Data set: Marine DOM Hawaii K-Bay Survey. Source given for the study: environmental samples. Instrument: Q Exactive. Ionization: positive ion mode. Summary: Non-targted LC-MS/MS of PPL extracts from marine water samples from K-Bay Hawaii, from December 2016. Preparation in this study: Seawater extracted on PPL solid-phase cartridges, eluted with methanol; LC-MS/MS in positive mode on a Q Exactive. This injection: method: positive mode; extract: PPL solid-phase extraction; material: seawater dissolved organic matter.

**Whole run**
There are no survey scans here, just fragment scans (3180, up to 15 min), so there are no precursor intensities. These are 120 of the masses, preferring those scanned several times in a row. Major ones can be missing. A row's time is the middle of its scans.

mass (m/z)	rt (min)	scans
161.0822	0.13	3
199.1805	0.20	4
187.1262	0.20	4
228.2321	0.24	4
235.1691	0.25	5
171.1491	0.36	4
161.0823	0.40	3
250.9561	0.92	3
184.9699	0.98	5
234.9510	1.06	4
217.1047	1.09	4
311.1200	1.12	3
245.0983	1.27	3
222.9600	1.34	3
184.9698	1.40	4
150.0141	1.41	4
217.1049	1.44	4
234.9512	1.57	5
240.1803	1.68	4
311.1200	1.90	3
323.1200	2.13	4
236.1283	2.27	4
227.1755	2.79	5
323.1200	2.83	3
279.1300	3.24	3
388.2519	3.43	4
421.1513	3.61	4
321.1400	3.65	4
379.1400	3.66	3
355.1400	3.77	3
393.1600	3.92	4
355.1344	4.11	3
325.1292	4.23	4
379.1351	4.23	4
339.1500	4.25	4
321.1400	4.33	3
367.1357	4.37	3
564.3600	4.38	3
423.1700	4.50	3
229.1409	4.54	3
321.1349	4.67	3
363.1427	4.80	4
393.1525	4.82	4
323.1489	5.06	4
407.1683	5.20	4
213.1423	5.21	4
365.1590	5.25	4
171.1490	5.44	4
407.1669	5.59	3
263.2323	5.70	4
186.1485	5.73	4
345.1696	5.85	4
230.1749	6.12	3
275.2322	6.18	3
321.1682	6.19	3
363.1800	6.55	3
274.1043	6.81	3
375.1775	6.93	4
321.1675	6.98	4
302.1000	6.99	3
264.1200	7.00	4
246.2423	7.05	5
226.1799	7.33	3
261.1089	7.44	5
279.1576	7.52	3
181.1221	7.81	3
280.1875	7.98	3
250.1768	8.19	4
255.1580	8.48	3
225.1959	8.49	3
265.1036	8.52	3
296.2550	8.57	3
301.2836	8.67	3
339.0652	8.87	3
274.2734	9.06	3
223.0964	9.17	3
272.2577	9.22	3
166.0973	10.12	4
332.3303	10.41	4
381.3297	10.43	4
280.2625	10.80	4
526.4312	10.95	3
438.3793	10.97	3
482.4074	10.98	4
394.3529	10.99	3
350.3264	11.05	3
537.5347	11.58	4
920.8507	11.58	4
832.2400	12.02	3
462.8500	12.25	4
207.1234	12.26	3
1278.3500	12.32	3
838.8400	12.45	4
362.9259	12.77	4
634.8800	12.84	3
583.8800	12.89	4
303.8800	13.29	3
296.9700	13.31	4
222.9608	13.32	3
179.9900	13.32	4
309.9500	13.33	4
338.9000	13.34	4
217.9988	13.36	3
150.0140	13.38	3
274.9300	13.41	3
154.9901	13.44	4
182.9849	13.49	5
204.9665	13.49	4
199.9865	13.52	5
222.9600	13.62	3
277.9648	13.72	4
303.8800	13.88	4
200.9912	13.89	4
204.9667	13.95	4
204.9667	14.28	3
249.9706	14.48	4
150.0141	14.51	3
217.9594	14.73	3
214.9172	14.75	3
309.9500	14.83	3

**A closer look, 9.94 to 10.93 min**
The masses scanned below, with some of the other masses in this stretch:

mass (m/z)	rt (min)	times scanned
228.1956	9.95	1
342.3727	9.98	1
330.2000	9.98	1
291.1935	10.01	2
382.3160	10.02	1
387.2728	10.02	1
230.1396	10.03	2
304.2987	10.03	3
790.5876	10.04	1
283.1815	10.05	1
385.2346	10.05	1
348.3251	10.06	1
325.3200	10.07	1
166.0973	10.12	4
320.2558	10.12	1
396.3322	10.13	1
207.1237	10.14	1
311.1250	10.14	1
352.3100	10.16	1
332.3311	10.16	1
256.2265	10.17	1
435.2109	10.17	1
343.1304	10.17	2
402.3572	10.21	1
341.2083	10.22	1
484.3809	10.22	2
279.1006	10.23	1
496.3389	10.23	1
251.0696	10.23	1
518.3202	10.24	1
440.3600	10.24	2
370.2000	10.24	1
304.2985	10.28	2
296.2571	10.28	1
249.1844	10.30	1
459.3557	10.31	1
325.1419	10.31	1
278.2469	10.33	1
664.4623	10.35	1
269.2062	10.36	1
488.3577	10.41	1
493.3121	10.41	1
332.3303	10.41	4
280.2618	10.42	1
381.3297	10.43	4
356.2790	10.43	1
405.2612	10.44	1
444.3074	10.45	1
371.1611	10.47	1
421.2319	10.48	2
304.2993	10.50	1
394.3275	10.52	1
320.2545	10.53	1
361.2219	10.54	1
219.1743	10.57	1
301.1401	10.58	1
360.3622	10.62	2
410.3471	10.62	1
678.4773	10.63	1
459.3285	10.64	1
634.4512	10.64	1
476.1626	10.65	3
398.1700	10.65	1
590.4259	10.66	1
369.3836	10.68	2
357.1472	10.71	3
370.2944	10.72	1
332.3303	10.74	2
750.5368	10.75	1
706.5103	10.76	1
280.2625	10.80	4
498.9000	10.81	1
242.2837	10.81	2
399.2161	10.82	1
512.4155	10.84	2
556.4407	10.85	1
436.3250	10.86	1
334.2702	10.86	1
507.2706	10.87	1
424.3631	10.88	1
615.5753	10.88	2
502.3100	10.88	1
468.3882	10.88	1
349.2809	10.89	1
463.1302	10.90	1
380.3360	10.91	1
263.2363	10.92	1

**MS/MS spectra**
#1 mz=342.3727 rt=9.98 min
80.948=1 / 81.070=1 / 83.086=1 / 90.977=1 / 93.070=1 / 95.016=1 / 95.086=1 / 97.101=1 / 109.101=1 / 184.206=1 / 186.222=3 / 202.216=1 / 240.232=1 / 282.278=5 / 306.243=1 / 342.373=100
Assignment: Ion formula probably C22H48NO+. Confidence 0.69.
Candidates for C22H48NO [M]+, with the chance of each: 0.12 decyl-(2-hydroxydecyl)-dimethylazanium, CCCCCCCCCC[N+](C)(C)CC(O)CCCCCCCC | 0.88 something else
Peak formulas, by exact mass: 81.070 C6H9+ | 83.086 C6H11+ | 95.086 C7H11+ | 97.101 C7H13+ | 109.101 C8H13+ | 184.206 C12H26N+ (C10H22O lost) | 186.222 C12H28N+ (C10H20O lost) | 202.216 C12H28NO+ (C10H20 lost) | 342.373 precursor

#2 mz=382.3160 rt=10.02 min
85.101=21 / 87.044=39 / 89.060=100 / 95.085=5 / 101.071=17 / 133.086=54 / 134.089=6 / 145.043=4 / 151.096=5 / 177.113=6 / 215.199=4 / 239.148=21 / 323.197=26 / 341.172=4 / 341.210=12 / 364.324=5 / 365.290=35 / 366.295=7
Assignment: Ion C19H44NO6+, likely [M+NH4]+ of C19H40O6; structure open. Confidence 0.97. Class: Organooxygen compounds.
Peak formulas, by exact mass: 85.101 C6H13+ | 87.044 C4H7O2+ | 89.060 C4H9O2+ | 95.085 C7H11+ | 133.086 C6H13O3+ | 151.096 C6H15O4+ | 177.113 C8H17O4+ | 239.148 C10H23O6+ (C9H21N lost) | 365.290 C19H41O6+ (NH3 lost)

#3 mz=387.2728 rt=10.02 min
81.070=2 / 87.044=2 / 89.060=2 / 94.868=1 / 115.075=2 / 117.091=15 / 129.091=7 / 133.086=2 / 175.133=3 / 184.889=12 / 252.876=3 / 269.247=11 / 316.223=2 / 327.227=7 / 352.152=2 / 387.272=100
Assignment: Comes out with scan 2, and together they fit one molecule, C19H40O6, as [M+NH4]+ there and [M+Na]+ here. So this ion is probably C19H40NaO6+.
Peak formulas, by exact mass: 81.070 C6H9+ | 87.044 C4H7O2+ | 89.060 C4H9O2+ | 115.075 C6H11O2+ | 117.091 C6H13O2+ | 129.091 C7H13O2+ | 133.086 C6H13O3+ | 175.133 C9H19O3+ | 269.247 C17H33O2+ | 387.272 precursor

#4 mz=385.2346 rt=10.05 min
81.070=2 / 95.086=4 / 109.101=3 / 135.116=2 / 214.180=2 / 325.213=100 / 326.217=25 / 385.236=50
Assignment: Ion formula probably C22H34NaO4+. Confidence 0.61.
Peak formulas, by exact mass: 95.086 C7H11+ | 325.213 C20H30NaO2+ (C2H4O2 lost) | 385.236 precursor

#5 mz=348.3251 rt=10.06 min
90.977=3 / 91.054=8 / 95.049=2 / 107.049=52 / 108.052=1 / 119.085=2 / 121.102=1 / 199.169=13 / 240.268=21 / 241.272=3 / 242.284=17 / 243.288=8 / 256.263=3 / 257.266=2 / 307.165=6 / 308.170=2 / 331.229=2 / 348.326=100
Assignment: Ion formula C23H42NO+; adduct and structure open. Confidence 0.99.
Candidates for C23H42NO [M]+, with the chance of each: 0.08 CCCCCCCCCCCCCC[N+](C)(C)Cc1cccc(O)c1 (in silico) | 0.04 CCCCCCCCCCCCCC[N+](C)(C)C(O)c1ccccc1 (in silico) | 0.88 something else
Peak formulas, by exact mass: 91.054 C7H7+ | 107.049 C7H7O+ | 240.268 C16H34N+ (C7H8O lost) | 242.284 C16H36N+ (C7H6O lost) | 256.263 C16H34NO+ (C7H8 lost) | 348.326 precursor

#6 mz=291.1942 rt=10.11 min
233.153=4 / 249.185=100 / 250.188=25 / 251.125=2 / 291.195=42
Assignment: Ion formula C18H27O3+; adduct and structure open. Confidence 0.98.
Peak formulas, by exact mass: 233.153 C15H21O2+ (C3H6O lost) | 249.185 C16H25O2+ (C2H2O lost) | 291.195 precursor

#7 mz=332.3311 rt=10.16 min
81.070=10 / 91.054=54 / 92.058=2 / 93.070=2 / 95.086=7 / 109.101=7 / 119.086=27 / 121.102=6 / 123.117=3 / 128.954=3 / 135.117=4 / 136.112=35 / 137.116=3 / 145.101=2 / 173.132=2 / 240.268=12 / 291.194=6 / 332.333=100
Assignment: Ion formula C23H42N+; adduct and structure open. Confidence 0.93.
Peak formulas, by exact mass: 81.070 C6H9+ | 91.054 C7H7+ | 93.070 C7H9+ | 95.086 C7H11+ | 109.101 C8H13+ | 119.086 C9H11+ | 121.102 C9H13+ | 123.117 C9H15+ | 135.117 C10H15+ (C13H27N lost) | 136.112 C9H14N+ (C14H28 lost) | 145.101 C11H13+ | 173.132 C13H17+ | 240.268 C16H34N+ (C7H8 lost) | 332.333 precursor

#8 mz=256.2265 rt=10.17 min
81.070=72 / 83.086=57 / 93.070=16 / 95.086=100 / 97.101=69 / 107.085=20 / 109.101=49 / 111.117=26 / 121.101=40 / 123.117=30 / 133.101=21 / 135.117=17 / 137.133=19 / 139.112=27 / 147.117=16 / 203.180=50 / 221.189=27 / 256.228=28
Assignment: Ion formula C15H30NO2+; adduct and structure open. Confidence 0.99.
Peak formulas, by exact mass: 81.070 C6H9+ (C9H21NO2 lost) | 83.086 C6H11+ (C9H19NO2 lost) | 93.070 C7H9+ | 95.086 C7H11+ (C8H19NO2 lost) | 97.101 C7H13+ (C8H17NO2 lost) | 107.085 C8H11+ | 109.101 C8H13+ (C7H17NO2 lost) | 111.117 C8H15+ (C7H15NO2 lost) | 121.101 C9H13+ | 123.117 C9H15+ (C6H15NO2 lost) | 133.101 C10H13+ | 135.117 C10H15+ | 137.133 C10H17+ (C5H13NO2 lost) | 139.112 C9H15O+ (C6H15NO lost) | 203.180 C15H23+ (2 H2O + NH3 lost) | 221.189 C15H25O+ (H2O + NH3 lost) | 256.228 precursor

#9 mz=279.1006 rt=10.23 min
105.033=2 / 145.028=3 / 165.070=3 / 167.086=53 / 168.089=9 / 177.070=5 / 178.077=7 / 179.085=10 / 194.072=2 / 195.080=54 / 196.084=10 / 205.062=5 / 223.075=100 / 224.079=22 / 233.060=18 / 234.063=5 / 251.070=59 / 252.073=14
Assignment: Ion formula C18H15O3+; adduct and structure open. Confidence 1.00.
Peak formulas, by exact mass: 167.086 C13H11+ (C5H4O3 lost) | 177.070 C14H9+ (C4H6O3 lost) | 179.085 C14H11+ (C4H4O3 lost) | 195.080 C14H11O+ (C4H4O2 lost) | 223.075 C15H11O2+ (C3H4O lost) | 233.060 C16H9O2+ (C2H6O lost) | 251.070 C16H11O3+ (C2H4 lost)

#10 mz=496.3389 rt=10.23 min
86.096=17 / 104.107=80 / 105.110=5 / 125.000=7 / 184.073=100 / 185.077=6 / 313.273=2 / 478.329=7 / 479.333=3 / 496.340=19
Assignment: Level 3: LPC 16:0 | C24H50NO7P | [M+H]+.
Peak formulas, by exact mass: 86.096 C5H12N+ | 104.107 C5H14NO+ | 125.000 C2H6O4P+ | 184.073 C5H15NO4P+ | 478.329 C24H49NO6P+ (H2O lost) | 496.340 precursor

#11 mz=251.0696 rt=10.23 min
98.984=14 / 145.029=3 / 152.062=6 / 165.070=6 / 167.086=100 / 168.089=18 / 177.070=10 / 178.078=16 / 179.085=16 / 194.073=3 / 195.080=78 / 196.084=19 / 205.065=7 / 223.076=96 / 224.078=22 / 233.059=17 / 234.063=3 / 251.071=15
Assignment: Ion formula C16H11O3+; adduct and structure open. Confidence 1.00.
Peak formulas, by exact mass: 165.070 C13H9+ (C3H2O3 lost) | 167.086 C13H11+ (C3O3 lost) | 177.070 C14H9+ (C2H2O3 lost) | 178.078 C14H10+• | 179.085 C14H11+ (C2O3 lost) | 195.080 C14H11O+ (C2O2 lost) | 205.065 C15H9O+ (CH2O2 lost) | 223.076 C15H11O2+ (CO lost) | 233.059 C16H9O2+ (H2O lost) | 251.071 precursor

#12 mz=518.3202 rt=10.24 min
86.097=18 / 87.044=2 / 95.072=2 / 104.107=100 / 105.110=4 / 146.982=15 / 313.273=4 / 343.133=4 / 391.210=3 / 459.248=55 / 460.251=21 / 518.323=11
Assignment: Appears at about the same time as scan 10, and the two masses fit one molecule, C24H50NO7P, as [M+H]+ there and [M+Na]+ here. Lipid LPC 16:0 (C24H50NO7P, [M+Na]+), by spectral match. The spectrum gives chain length, not branching or attachment site. Compound class: lysophosphatidylcholine.
Peak formulas, by exact mass: 86.097 C5H12N+ | 104.107 C5H14NO+ | 146.982 C2H5NaO4P+ | 313.273 C19H37O3+ | 459.248 C21H41NaO7P+ (C3H9N lost) | 518.323 precursor

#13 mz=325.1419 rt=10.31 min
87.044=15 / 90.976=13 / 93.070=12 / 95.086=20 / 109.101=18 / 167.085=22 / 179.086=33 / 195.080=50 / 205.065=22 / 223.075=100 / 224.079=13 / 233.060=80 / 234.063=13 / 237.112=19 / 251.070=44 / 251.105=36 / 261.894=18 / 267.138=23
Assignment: Ion C20H21O4+, likely [M+H]+ of C20H20O4; structure open. Confidence 0.93.
Candidates for C20H20O4 [M+H]+, with the chance of each: 0.34 diethyl (E)-2,3-diphenylbut-2-enedioate, CCOC(=O)C(=C(C(=O)OCC)c1ccccc1)c1ccccc1 | 0.66 something else
Peak formulas, by exact mass: 87.044 C4H7O2+ | 93.070 C7H9+ | 95.086 C7H11+ | 109.101 C8H13+ | 167.085 C13H11+ (C7H10O4 lost) | 179.086 C14H11+ (C6H10O4 lost) | 195.080 C14H11O+ (C6H10O3 lost) | 205.065 C15H9O+ (C5H12O3 lost) | 223.075 C15H11O2+ (C5H10O2 lost) | 237.112 C13H17O4+ (C7H4 lost) | 251.070 C16H11O3+ (C4H10O lost) | 251.105 C17H15O2+ (C3H6O2 lost) | 267.138 C18H19O2+ (C2H2O2 lost)

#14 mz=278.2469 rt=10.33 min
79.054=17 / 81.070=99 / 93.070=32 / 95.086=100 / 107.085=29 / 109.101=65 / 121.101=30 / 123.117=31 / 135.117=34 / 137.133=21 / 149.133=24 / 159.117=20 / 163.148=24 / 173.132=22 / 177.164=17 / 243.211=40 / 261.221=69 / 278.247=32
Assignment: Ion formula C18H32NO+; adduct and structure open. Confidence 0.96.
Peak formulas, by exact mass: 79.054 C6H7+ (C12H25NO lost) | 81.070 C6H9+ (C12H23NO lost) | 93.070 C7H9+ (C11H23NO lost) | 95.086 C7H11+ (C11H21NO lost) | 107.085 C8H11+ (C10H21NO lost) | 109.101 C8H13+ (C10H19NO lost) | 121.101 C9H13+ (C9H19NO lost) | 123.117 C9H15+ (C9H17NO lost) | 135.117 C10H15+ (C8H17NO lost) | 137.133 C10H17+ (C8H15NO lost) | 149.133 C11H17+ (C7H15NO lost) | 163.148 C12H19+ (C6H13NO lost) | 177.164 C13H21+ (C5H11NO lost) | 243.211 C18H27+ (H2O + NH3 lost) | 261.221 C18H29O+ (NH3 lost) | 278.247 precursor

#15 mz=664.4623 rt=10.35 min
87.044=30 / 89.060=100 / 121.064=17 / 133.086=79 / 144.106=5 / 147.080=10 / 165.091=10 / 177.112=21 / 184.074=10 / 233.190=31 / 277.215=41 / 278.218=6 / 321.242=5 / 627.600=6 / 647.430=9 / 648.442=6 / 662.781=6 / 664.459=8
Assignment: Ion C34H66NO11+, likely [M+NH4]+ of C34H62O11; structure open. Confidence 0.95.
Candidates for C34H62O11 [M+NH4]+, with the chance of each: 0.48 Oxtoxynol-10, CC(C)(C)CC(C)(C)c1ccc(OCCOCCOCCOCCOCCOCCOCCOCCOCCOCCO)cc1 | 0.10 CCCCCCCCc1ccc(OCCOCCOCCOCCOCCOCCOCCOCCOCCOCCO)cc1 | 0.42 something else
Peak formulas, by exact mass: 87.044 C4H7O2+ | 89.060 C4H9O2+ | 121.064 C8H9O+ | 133.086 C6H13O3+ | 147.080 C10H11O+ | 165.091 C10H13O2+ | 177.112 C8H17O4+ | 233.190 C16H25O+ | 277.215 C18H29O2+ | 321.242 C20H33O3+ | 664.459 precursor

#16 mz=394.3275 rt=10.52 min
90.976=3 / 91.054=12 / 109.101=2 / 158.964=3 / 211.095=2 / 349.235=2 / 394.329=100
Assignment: Ion formula C22H45NNaO3+; adduct and structure open. This ion alone may not settle the call. Confidence 0.95.
Peak formulas, by exact mass: 91.054 C7H7+ | 109.101 C8H13+ | 394.329 precursor

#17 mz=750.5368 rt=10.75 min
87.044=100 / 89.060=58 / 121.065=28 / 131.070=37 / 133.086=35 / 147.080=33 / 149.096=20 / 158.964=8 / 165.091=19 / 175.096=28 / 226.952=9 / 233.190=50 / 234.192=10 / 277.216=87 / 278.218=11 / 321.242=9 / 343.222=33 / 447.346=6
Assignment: Ion C39H76NO12+, likely [M+NH4]+ of C39H72O12; structure open. Confidence 0.93.
Peak formulas, by exact mass: 87.044 C4H7O2+ | 89.060 C4H9O2+ | 121.065 C8H9O+ | 131.070 C6H11O3+ | 133.086 C6H13O3+ | 147.080 C10H11O+ | 149.096 C10H13O+ | 165.091 C10H13O2+ | 175.096 C8H15O4+ | 233.190 C16H25O+ | 277.216 C18H29O2+ | 321.242 C20H33O3+

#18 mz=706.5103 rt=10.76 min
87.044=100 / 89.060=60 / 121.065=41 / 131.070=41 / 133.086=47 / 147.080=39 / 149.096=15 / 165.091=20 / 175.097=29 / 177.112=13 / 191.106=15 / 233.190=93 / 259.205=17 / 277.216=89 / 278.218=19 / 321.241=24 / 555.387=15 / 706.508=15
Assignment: Ion C37H72NO11+, likely [M+NH4]+ of C37H68O11; structure open. Confidence 0.93.
Peak formulas, by exact mass: 87.044 C4H7O2+ | 121.065 C8H9O+ | 131.070 C6H11O3+ | 147.080 C10H11O+ | 149.096 C10H13O+ | 165.091 C10H13O2+ | 175.097 C8H15O4+ | 191.106 C12H15O2+ | 233.190 C16H25O+ | 259.205 C18H27O+ | 277.216 C18H29O2+ | 321.241 C20H33O3+ | 706.508 precursor

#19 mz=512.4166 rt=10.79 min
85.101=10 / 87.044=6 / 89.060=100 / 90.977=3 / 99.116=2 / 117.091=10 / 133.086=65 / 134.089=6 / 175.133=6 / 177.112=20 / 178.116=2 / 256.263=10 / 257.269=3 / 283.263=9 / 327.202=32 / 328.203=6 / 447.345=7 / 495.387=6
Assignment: Ion C26H58NO8+, likely [M+NH4]+ of C26H54O8; structure open. Confidence 0.93. Class: Organooxygen compounds.
Peak formulas, by exact mass: 85.101 C6H13+ | 87.044 C4H7O2+ | 89.060 C4H9O2+ | 117.091 C6H13O2+ | 133.086 C6H13O3+ | 175.133 C9H19O3+ | 177.112 C8H17O4+ | 256.263 C16H34NO+ | 327.202 C14H31O8+ (C12H27N lost)

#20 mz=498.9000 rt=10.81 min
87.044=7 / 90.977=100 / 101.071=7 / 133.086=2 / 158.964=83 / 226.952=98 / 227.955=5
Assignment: Likely salt cluster ion. Confidence 0.96.

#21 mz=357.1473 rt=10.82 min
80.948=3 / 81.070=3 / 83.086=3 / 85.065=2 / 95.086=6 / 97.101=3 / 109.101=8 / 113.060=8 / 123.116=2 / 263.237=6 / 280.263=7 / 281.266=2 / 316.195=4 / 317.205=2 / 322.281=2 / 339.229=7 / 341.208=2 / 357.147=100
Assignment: By mass alone: 123.116 C9H15+, 113.060 C6H9O2+, 109.101 C8H13+, 97.101 C7H13+, 95.086 C7H11+, 83.086 C6H11+, 81.070 C6H9+. No formula scored well. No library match.

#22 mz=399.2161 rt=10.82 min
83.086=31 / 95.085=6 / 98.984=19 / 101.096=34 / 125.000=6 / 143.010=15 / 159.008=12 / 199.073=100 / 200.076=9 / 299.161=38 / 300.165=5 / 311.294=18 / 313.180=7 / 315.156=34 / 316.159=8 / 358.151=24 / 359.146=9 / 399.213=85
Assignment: Ion formula probably C22H32NaO5+. Confidence 0.71.
Peak formulas, by exact mass: 83.086 C6H11+ | 95.085 C7H11+ | 101.096 C6H13O+ | 143.010 C7H4NaO2+ | 199.073 C11H12NaO2+ | 299.161 C17H24NaO3+ (C5H8O2 lost) | 313.180 C20H25O3+ | 315.156 C17H24NaO4+ (C5H8O lost) | 399.213 precursor

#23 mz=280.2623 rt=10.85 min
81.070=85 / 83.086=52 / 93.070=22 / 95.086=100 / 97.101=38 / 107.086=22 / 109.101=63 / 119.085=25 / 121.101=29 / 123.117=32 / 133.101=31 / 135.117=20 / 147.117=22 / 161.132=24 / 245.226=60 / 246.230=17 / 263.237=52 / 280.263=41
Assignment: Probably FA 18:2 amide, C18H33NO, as [M+H]+. Confidence 0.78.
Peak formulas, by exact mass: 81.070 C6H9+ (C12H25NO lost) | 83.086 C6H11+ (C12H23NO lost) | 93.070 C7H9+ (C11H25NO lost) | 95.086 C7H11+ (C11H23NO lost) | 97.101 C7H13+ (C11H21NO lost) | 107.086 C8H11+ (C10H23NO lost) | 109.101 C8H13+ (C10H21NO lost) | 119.085 C9H11+ | 121.101 C9H13+ (C9H21NO lost) | 123.117 C9H15+ (C9H19NO lost) | 133.101 C10H13+ | 135.117 C10H15+ (C8H19NO lost) | 147.117 C11H15+ | 245.226 C18H29+ (H2O + NH3 lost) | 263.237 C18H31O+ (NH3 lost) | 280.263 precursor

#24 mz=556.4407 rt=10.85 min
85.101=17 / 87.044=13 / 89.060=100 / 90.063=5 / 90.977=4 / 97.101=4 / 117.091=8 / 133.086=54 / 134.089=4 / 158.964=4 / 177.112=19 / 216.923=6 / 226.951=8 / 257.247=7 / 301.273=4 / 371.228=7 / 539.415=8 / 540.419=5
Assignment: [M+NH4]+ of C28H58O9; a weak lead is Octaethylene glycol monododecyl ether, CCCCCCCCCCCCOCCOCCOCCOCCOCCOCCOCCOCCO or something close to it. Confidence 0.58. Class: Organooxygen compounds.
Peak formulas, by exact mass: 85.101 C6H13+ | 87.044 C4H7O2+ | 89.060 C4H9O2+ | 97.101 C7H13+ | 117.091 C6H13O2+ | 133.086 C6H13O3+ | 177.112 C8H17O4+ | 257.247 C16H33O2+ | 371.228 C16H35O9+ (C12H27N lost) | 539.415 C28H59O9+ (NH3 lost)

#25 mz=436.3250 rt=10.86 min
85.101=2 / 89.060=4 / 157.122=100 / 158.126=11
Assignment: Ion C22H46NO7+, likely [M+NH4]+ of C22H42O7; structure open. Confidence 0.92.
Candidates for C22H42O7 [M+NH4]+, with the chance of each: 0.45 CCCCCCC(=O)OCCOCCOCCOCCOC(=O)CCCCCC | 0.55 something else
Peak formulas, by exact mass: 89.060 C4H9O2+ | 157.122 C9H17O2+

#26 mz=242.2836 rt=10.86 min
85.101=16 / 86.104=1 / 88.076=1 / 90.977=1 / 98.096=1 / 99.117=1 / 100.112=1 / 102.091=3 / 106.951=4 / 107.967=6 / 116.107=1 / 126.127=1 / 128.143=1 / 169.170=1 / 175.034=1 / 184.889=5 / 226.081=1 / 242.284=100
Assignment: Ion formula C16H36N+; adduct and structure open.

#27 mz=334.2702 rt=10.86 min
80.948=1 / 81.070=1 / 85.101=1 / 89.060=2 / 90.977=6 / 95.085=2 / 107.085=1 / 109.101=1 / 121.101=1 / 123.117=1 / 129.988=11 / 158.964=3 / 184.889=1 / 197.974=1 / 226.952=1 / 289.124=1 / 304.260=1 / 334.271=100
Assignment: Precursor loses CH2O to 304.260. By mass alone: 123.117 C9H15+, 121.101 C9H13+, 109.101 C8H13+, 107.085 C8H11+, 95.085 C7H11+, 89.060 C4H9O2+, 85.101 C6H13+, 81.070 C6H9+. Often a marker: 89.060 (polyethylene glycol unit); isomers are possible. No formula scored well. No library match.

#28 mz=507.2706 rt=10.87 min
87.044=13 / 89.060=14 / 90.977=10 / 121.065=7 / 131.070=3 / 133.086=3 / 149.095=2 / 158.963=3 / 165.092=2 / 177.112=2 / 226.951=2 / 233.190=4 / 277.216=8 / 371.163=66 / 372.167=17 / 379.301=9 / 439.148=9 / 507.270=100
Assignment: Ion formula C29H40NaO6+; adduct and structure open. This ion alone may not settle the call.

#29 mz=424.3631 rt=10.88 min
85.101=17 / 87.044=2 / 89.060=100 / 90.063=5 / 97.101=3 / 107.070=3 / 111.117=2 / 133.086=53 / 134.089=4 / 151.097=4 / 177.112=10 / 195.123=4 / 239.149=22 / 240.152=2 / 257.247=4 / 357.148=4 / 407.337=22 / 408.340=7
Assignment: Likely Laureth-5, CCCCCCCCCCCCOCCOCCOCCOCCOCCO or a close isomer (C22H46O6, [M+NH4]+). Confidence 0.82. Class: Organooxygen compounds.
Peak formulas, by exact mass: 85.101 C6H13+ | 239.149 C10H23O6+ (C12H27N lost) | 407.337 C22H47O6+ (NH3 lost)

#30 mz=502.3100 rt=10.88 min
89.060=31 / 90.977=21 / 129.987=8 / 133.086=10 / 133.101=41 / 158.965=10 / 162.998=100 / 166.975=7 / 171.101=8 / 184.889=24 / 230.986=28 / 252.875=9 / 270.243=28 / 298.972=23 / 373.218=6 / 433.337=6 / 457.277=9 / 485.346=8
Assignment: By mass alone: 133.101 C10H13+, 133.086 C6H13O3+, 89.060 C4H9O2+. Often a marker: 89.060 (polyethylene glycol unit); isomers are possible. No formula scored well. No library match.

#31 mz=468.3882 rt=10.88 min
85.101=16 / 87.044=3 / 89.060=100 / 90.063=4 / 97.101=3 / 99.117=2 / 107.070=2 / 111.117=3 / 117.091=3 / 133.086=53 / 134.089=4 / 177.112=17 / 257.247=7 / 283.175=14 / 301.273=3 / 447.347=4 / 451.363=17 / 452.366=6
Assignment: Ion C24H54NO7+, likely [M+NH4]+ of C24H50O7; structure open. Confidence 0.81. Class: Organooxygen compounds.
Candidates for C24H50O7 [M+NH4]+, with the chance of each: 0.38 Hexaethylene glycol monododecyl ether, CCCCCCCCCCCCOCCOCCOCCOCCOCCOCCO | 0.05 CCCCCCCCCCC(C)OCCOCCOCCOCCOCCOCCO (in silico) | 0.57 something else
Peak formulas, by exact mass: 85.101 C6H13+ | 257.247 C16H33O2+ | 283.175 C12H27O7+ (C12H27N lost) | 451.363 C24H51O7+ (NH3 lost)

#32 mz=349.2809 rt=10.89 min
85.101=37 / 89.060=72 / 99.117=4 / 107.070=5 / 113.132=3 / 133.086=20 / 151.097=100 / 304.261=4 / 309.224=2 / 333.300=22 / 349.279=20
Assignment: By mass alone: 133.086 C6H13O3+, 89.060 C4H9O2+, 85.101 C6H13+. Often a marker: 133.086 (polyethylene glycol unit), 89.060 (polyethylene glycol unit); isomers are possible. No formula scored well. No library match.

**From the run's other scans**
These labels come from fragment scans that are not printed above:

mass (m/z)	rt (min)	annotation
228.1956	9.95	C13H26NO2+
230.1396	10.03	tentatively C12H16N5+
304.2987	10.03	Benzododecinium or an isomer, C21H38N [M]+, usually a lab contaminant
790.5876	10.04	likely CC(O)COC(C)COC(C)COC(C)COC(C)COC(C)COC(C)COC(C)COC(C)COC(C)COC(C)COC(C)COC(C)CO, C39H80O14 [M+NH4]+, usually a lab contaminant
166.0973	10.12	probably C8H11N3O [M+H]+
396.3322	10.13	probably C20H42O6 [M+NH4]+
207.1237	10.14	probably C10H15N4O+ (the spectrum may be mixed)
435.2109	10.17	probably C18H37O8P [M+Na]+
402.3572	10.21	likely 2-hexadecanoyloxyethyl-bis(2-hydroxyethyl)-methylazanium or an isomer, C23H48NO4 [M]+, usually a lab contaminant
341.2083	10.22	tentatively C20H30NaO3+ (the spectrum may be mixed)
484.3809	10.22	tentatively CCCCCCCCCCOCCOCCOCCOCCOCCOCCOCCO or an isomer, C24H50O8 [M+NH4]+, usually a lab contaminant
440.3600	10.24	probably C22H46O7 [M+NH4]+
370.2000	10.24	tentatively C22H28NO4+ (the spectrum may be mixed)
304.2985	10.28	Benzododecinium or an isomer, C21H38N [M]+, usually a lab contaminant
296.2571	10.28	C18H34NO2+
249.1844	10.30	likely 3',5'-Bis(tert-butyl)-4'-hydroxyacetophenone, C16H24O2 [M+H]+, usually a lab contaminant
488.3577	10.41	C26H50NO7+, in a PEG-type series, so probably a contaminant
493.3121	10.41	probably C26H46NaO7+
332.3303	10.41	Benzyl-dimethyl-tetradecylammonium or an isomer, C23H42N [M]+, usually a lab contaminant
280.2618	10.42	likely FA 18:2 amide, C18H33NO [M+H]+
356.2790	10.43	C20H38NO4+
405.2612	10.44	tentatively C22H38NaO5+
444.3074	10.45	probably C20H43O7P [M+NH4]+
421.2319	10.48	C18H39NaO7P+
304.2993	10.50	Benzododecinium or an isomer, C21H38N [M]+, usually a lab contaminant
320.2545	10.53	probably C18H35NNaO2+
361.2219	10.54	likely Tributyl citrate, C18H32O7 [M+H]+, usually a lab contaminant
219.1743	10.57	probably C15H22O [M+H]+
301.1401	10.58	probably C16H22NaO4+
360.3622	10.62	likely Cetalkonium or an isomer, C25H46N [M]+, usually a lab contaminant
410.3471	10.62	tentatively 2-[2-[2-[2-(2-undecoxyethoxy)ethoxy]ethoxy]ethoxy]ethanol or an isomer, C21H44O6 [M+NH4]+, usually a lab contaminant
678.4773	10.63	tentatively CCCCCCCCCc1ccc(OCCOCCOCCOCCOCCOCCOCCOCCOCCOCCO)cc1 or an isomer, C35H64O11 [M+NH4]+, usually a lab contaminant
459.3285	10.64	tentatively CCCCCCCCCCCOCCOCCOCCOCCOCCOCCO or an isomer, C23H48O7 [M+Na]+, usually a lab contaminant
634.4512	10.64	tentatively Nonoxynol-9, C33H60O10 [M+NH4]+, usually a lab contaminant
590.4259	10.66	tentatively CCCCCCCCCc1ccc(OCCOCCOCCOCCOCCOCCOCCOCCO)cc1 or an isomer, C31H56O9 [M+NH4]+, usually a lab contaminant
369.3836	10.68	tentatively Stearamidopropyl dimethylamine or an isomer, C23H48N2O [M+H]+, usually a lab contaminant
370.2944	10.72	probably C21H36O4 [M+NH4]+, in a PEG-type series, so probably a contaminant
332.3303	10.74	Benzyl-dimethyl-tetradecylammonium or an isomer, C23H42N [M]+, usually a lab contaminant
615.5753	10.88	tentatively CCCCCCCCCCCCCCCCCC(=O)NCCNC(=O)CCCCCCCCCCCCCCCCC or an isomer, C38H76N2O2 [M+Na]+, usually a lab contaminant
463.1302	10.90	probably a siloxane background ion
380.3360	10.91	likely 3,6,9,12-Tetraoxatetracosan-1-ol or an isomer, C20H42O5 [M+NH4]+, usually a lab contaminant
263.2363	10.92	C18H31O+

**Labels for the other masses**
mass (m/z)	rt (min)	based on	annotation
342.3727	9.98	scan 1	tentatively C22H48NO+
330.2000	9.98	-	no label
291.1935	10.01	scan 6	C18H27O3+
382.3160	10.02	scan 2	probably C19H40O6 [M+NH4]+
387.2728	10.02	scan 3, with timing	probably [M+Na]+ of the molecule that gives 382.3160 (C19H40O6)
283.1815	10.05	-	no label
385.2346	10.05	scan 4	tentatively C22H34NaO4+
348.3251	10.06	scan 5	C23H42NO+
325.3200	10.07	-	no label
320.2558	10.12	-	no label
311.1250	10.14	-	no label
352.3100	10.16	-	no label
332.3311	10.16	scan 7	C23H42N+
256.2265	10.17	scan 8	C15H30NO2+
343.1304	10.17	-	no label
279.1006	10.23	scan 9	C18H15O3+
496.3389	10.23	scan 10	LPC 16:0, C24H50NO7P [M+H]+
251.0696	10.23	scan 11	C16H11O3+
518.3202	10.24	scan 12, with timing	probably [M+Na]+ of the molecule that gives 496.3389 (LPC 16:0)
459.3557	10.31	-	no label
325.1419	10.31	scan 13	probably C20H20O4 [M+H]+
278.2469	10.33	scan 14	C18H32NO+
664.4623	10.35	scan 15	probably C34H62O11 [M+NH4]+, in a PEG-type series, so probably a contaminant
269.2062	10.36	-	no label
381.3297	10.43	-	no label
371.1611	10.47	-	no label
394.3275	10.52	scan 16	probably C22H45NNaO3+
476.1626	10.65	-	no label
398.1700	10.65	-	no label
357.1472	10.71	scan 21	no label
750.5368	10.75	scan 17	probably C39H72O12 [M+NH4]+
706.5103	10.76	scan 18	probably C37H68O11 [M+NH4]+
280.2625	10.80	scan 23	likely FA 18:2 amide, C18H33NO [M+H]+
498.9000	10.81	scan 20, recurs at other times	probably a salt cluster ion (perhaps background, or a peak's tail)
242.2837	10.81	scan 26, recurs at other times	probably C16H36N+ (perhaps background, or a peak's tail)
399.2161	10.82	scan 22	tentatively C22H32NaO5+
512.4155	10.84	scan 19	probably C26H54O8 [M+NH4]+, in a PEG-type series, so probably a contaminant
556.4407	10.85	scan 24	tentatively Octaethylene glycol monododecyl ether or an isomer, C28H58O9 [M+NH4]+, usually a lab contaminant
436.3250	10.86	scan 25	probably C22H42O7 [M+NH4]+
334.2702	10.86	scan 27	no label
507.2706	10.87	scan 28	probably C29H40NaO6+
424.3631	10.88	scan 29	likely Laureth-5 or an isomer, C22H46O6 [M+NH4]+, usually a lab contaminant
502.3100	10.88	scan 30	no label
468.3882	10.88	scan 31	probably C24H50O7 [M+NH4]+, in a PEG-type series, so probably a contaminant
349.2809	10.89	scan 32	no label

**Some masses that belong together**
- At 10.02 min, 2 masses probably come from one molecule, C19H40O6: 382.3160 [M+NH4]+ and 387.2728 [M+Na]+.
- At 10.23 min, 2 masses probably come from one molecule, LPC 16:0 (C24H50NO7P): 496.3389 [M+H]+ and 518.3202 [M+Na]+.